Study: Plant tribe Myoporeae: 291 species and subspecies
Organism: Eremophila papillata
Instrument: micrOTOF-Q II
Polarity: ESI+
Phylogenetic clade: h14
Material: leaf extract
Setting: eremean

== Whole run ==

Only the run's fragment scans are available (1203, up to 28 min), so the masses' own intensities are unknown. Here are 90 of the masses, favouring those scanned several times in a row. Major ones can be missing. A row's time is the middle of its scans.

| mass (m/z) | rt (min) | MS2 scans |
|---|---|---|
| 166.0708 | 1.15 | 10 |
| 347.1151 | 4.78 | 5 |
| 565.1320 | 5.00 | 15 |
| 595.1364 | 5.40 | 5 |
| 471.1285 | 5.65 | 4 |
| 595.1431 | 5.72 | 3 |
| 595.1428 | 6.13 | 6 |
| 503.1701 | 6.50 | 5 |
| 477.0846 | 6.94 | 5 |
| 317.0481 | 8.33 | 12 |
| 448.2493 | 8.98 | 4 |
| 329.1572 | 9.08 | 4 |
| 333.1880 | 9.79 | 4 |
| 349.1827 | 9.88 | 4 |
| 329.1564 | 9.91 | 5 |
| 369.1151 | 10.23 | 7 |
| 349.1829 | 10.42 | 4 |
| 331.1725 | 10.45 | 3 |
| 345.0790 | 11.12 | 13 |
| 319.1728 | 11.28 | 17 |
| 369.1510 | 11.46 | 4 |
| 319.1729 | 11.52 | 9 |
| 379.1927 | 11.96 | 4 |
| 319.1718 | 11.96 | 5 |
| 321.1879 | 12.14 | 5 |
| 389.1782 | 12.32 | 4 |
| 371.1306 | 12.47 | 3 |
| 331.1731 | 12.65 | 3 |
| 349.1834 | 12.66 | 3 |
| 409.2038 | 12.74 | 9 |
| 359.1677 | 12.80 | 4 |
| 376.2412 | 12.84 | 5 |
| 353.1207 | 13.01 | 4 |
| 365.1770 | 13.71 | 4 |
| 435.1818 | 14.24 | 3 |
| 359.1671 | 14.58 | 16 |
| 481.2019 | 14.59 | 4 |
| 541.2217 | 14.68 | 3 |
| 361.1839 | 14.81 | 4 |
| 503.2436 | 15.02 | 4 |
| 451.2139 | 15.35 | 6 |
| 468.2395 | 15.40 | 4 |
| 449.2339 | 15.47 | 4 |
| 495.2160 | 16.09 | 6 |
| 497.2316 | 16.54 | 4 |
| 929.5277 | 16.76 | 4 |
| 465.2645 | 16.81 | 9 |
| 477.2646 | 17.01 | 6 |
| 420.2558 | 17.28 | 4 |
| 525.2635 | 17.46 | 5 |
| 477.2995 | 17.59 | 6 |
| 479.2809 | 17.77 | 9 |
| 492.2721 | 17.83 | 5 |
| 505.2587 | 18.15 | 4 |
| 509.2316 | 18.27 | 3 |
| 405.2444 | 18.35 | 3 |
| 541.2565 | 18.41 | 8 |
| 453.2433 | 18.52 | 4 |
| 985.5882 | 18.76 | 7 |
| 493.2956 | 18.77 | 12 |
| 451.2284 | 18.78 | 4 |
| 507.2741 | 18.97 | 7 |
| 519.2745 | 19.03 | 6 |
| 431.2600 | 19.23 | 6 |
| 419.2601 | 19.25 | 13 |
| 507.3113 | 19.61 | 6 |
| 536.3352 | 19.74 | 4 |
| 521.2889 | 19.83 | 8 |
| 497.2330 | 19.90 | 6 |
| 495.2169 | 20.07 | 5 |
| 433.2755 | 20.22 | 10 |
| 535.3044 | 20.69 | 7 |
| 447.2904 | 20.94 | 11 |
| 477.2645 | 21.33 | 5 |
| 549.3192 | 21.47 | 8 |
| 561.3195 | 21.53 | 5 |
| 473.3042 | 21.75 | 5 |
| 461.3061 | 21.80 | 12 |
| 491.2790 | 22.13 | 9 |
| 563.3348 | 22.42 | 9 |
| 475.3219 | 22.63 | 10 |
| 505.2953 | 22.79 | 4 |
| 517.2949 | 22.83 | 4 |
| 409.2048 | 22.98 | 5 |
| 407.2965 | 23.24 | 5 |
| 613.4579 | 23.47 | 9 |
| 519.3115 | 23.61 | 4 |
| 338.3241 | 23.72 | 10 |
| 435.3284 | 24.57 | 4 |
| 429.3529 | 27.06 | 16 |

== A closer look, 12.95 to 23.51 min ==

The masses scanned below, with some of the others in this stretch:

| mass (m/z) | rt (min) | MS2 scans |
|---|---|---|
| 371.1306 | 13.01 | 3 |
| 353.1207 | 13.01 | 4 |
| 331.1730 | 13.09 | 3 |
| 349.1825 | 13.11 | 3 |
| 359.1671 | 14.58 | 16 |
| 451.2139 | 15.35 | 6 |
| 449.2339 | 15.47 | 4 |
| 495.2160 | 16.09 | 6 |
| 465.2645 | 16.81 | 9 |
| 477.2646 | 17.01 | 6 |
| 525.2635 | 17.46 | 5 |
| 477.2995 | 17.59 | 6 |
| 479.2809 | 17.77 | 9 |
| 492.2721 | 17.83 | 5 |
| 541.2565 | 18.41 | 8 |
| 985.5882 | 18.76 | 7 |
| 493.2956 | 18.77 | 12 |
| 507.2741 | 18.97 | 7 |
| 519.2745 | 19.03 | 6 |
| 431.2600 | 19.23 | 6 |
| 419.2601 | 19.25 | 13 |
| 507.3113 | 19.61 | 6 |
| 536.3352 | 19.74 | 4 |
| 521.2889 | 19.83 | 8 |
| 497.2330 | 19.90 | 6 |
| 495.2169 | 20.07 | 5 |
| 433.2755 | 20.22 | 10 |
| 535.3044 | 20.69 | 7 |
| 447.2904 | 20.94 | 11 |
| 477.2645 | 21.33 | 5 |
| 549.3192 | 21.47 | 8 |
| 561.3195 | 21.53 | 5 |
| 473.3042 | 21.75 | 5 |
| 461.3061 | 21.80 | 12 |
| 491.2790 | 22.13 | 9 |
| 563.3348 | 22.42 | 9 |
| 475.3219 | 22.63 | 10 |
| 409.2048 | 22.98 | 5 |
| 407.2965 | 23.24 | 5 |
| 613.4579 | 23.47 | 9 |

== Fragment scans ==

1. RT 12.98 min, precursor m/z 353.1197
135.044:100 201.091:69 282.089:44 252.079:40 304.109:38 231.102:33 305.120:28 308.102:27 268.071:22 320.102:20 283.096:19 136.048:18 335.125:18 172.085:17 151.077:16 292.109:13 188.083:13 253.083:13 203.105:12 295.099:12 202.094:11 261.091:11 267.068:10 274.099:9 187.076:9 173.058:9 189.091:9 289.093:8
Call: Likely calcium adduct ion: CaC18H21N2O3+. (p = 0.59)

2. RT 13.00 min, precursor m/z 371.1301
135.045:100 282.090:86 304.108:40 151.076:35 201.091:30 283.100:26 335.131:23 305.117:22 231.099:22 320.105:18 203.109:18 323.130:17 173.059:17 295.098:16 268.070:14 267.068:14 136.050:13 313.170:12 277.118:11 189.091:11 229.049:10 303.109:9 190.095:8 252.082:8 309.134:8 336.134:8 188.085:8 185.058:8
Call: Likely calcium adduct ion: CaC18H23N2O4+. (p = 0.53)

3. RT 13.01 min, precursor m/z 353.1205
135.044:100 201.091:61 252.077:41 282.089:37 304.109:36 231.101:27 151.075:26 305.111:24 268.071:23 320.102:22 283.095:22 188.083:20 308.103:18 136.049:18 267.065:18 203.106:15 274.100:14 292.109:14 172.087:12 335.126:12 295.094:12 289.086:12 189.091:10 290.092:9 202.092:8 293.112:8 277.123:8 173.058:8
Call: Likely calcium adduct ion: CaC18H21N2O3+. (p = 0.59)

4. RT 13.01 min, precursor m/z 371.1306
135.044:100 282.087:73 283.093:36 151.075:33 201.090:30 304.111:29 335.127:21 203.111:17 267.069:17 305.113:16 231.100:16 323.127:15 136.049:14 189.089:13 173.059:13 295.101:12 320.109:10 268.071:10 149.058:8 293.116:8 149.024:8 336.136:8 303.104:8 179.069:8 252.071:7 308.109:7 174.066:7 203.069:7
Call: Likely calcium adduct ion: CaC18H23N2O4+. (p = 0.53)

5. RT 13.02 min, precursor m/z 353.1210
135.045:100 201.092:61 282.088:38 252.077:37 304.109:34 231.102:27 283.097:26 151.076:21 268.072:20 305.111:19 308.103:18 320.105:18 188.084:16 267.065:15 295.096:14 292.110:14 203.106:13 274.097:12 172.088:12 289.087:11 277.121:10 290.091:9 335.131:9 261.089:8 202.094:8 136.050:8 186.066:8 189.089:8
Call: Likely calcium adduct ion: CaC18H21N2O3+. (p = 0.59)

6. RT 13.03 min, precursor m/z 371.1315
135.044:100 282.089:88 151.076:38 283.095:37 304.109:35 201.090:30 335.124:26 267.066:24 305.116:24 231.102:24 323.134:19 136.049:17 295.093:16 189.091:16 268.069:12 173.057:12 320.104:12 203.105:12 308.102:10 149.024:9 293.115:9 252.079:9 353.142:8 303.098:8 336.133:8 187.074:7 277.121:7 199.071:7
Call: Likely calcium adduct ion: CaC18H23N2O4+. (p = 0.53)

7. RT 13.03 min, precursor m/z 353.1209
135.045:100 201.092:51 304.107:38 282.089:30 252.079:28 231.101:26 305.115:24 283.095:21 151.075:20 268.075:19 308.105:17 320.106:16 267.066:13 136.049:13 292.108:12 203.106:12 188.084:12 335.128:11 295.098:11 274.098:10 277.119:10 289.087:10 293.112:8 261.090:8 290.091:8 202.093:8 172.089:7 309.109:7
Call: Likely calcium adduct ion: CaC18H21N2O3+. (p = 0.59)

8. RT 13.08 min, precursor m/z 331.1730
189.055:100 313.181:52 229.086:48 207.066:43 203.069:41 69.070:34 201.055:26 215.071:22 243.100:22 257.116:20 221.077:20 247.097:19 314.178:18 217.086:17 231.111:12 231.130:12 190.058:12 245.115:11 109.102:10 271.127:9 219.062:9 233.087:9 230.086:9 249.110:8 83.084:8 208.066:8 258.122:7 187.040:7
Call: Ion formula probably C16H27O7+. The call may need more than this one scan. Much of the strong signal is not assigned to this ion.

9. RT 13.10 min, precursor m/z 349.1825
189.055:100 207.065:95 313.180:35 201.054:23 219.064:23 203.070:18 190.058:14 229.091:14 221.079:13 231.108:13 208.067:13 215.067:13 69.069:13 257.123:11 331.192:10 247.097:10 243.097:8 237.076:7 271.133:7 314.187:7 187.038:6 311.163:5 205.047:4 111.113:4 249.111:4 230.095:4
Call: Ion formula probably C12H25N6O6+. The call may need more than this one scan. (p = 0.67).
Peak assignments: 69.069: C5H9+; 215.067: C8H11N2O5+; 231.108: C8H15N4O4+; 243.097: C10H15N2O5+; 271.133: C6H19N6O6+
Candidates for C12H24N6O6 [M+H]+, with the chance of each: COCN(CO)c1nc(N(CO)COC)nc(N(CO)COC)n1, p=0.21; COCN(CO)c1nc(N(CO)CO)nc(N(COC)COC)n1, p=0.16; none of these, p=0.63

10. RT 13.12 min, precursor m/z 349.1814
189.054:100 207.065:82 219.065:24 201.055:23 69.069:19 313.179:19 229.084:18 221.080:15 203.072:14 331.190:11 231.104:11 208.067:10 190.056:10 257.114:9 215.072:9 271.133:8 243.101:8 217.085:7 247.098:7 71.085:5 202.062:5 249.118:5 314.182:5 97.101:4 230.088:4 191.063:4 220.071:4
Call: Ion formula probably C12H25N6O6+. The call may need more than this one scan. (p = 0.65).
Peak assignments: 69.069: C5H9+; 71.085: C5H11+; 97.101: C7H13+; 202.062: C10H8N3O2+; 229.084: C9H13N2O5+; 249.118: C8H17N4O5+; 271.133: C6H19N6O6+
Candidates for C12H24N6O6 [M+H]+, with the chance of each: COCN(CO)c1nc(N(CO)COC)nc(N(CO)COC)n1, p=0.21; COCN(CO)c1nc(N(CO)CO)nc(N(COC)COC)n1, p=0.16; none of these, p=0.63

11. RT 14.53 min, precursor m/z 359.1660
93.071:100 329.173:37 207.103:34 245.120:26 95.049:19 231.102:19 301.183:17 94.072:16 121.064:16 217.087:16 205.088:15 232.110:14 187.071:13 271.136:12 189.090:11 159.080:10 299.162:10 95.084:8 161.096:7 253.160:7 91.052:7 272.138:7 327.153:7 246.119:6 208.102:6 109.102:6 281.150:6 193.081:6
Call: Likely calcium adduct ion: CaC17H32O3Cl+. (p = 0.51)

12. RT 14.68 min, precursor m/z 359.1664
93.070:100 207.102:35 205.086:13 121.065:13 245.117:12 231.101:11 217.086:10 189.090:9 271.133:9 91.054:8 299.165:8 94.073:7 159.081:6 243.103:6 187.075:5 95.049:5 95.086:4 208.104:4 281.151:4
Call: Likely calcium adduct ion: CaC17H32O3Cl+. (p = 0.51)

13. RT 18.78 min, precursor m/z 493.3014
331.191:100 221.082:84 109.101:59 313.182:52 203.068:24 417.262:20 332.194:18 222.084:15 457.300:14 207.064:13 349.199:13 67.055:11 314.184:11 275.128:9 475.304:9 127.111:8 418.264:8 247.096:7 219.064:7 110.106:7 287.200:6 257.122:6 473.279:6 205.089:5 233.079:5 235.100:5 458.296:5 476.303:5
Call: Ion formula probably C23H42N4NaO6+. The call may need more than this one scan. (p = 0.55).
Peak assignments: 67.055: C5H7+; 109.101: C8H13+; 127.111: C8H15O+; 205.089: C4H14N4NaO4+; 275.128: C14H20NaO4+

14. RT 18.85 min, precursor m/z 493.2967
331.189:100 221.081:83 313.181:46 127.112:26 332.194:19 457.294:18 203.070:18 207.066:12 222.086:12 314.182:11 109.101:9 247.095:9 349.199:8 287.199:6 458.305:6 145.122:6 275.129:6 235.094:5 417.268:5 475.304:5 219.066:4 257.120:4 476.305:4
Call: Ion formula probably C23H42N4NaO6+. The call may need more than this one scan. (p = 0.60).
Peak assignments: 109.101: C8H13+; 127.112: C8H15O+; 145.122: C8H17O2+; 203.070: C12H11O3+; 275.129: C8H20N4NaO5+

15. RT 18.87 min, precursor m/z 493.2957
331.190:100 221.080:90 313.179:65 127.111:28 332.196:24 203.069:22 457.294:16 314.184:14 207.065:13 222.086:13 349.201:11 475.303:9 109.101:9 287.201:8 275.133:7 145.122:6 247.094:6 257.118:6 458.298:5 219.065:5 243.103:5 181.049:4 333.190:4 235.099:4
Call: Ion formula probably C23H42N4NaO6+. The call may need more than this one scan. (p = 0.58).
Peak assignments: 127.111: C8H15O+; 145.122: C8H17O2+; 243.103: C15H15O3+; 257.118: C16H17O3+

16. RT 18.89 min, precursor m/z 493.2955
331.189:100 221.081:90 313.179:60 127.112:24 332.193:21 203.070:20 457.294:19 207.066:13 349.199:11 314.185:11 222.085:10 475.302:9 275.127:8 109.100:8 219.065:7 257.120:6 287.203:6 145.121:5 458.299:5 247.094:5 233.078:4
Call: Ion formula probably C23H42N4NaO6+. The call may need more than this one scan. (p = 0.55).
Peak assignments: 127.112: C8H15O+; 203.070: C12H11O3+; 257.120: C8H18N4NaO4+; 275.127: C14H20NaO4+

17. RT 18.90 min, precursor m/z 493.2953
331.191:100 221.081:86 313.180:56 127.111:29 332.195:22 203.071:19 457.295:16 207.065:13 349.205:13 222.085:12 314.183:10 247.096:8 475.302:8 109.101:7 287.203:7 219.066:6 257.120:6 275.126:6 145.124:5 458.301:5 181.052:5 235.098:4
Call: Ion formula probably C23H42N4NaO6+. The call may need more than this one scan. (p = 0.53).
Peak assignments: 109.101: C8H13+; 127.111: C8H15O+; 145.124: C8H17O2+; 203.071: C12H11O3+

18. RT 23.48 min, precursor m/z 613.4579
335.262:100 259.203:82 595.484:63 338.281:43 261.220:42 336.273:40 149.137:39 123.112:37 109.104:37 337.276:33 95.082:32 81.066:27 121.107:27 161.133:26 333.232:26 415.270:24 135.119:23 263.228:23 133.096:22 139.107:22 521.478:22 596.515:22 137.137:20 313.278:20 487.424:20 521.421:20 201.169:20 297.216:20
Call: Ion formula probably C37H61N2O5+. (p = 0.55).
Peak assignments: 133.096: C5H13N2O2+; 161.133: C12H17+; 261.220: C18H29O+; 297.216: C16H29N2O3+; 333.232: C23H29N2+; 336.273: C17H38NO5+; 521.421: C32H57O5+

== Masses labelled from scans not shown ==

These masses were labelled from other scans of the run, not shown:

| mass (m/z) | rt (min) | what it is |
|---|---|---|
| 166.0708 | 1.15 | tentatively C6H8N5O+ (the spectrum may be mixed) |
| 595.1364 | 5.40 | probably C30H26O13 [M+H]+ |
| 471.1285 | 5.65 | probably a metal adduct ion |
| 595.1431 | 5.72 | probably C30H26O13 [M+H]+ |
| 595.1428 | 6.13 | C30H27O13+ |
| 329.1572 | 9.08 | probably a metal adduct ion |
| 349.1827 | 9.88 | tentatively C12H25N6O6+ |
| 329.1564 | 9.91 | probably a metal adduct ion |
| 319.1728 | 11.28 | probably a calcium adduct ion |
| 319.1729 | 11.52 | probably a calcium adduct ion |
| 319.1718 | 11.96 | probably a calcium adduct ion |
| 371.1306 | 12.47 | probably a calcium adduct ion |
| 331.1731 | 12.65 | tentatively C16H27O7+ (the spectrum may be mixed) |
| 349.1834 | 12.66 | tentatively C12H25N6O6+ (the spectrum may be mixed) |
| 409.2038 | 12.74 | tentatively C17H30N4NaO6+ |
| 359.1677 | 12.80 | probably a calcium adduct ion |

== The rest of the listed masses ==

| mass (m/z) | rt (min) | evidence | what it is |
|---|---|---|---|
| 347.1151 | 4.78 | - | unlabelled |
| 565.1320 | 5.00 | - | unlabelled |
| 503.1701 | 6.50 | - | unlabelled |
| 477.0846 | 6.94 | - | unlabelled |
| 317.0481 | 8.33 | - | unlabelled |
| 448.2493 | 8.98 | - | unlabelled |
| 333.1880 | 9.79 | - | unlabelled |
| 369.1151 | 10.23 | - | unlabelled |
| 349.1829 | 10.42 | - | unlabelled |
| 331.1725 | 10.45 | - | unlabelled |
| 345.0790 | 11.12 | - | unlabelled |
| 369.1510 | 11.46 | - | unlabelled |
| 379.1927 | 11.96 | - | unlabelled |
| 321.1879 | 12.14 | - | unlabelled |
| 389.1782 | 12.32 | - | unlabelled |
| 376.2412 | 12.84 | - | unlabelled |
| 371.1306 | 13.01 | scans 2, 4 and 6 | probably a calcium adduct ion |
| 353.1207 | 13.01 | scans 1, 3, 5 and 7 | probably a calcium adduct ion |
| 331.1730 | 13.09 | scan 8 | tentatively C16H27O7+ (the spectrum may be mixed) |
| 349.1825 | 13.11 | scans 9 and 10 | tentatively C12H25N6O6+ |
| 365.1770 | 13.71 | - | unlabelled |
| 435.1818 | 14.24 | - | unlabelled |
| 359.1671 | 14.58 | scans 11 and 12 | probably a calcium adduct ion |
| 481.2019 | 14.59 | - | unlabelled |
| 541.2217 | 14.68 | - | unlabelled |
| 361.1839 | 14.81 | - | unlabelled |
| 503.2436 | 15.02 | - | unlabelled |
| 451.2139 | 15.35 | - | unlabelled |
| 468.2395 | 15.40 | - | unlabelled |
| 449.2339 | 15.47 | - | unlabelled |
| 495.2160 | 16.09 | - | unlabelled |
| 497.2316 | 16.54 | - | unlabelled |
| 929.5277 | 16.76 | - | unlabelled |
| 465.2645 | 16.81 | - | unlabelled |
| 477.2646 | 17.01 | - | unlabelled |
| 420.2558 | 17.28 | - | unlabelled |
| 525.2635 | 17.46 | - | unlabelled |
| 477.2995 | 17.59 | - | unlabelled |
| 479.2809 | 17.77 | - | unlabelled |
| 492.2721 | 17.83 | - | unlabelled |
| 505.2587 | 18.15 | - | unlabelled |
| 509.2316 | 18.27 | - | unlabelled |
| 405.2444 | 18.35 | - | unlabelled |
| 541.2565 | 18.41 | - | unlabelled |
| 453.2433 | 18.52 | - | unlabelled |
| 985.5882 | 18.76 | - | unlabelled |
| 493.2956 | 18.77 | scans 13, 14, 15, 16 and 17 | tentatively C23H42N4NaO6+ |
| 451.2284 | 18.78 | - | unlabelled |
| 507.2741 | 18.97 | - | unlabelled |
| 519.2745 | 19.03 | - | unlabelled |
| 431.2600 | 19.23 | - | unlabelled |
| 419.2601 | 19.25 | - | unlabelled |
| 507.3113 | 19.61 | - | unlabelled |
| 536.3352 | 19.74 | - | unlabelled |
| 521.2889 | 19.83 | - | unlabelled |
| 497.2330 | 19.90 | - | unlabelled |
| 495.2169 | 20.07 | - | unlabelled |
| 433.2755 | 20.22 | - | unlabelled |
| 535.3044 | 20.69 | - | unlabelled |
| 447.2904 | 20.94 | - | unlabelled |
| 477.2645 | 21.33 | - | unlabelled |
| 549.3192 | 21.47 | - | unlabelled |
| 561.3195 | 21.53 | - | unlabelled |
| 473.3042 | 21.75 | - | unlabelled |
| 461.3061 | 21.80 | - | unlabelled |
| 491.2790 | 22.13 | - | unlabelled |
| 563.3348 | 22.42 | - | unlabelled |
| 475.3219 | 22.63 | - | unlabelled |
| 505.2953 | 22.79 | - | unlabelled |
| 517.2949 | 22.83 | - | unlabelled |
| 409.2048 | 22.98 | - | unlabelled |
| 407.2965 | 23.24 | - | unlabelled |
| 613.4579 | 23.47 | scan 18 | tentatively C37H61N2O5+ |
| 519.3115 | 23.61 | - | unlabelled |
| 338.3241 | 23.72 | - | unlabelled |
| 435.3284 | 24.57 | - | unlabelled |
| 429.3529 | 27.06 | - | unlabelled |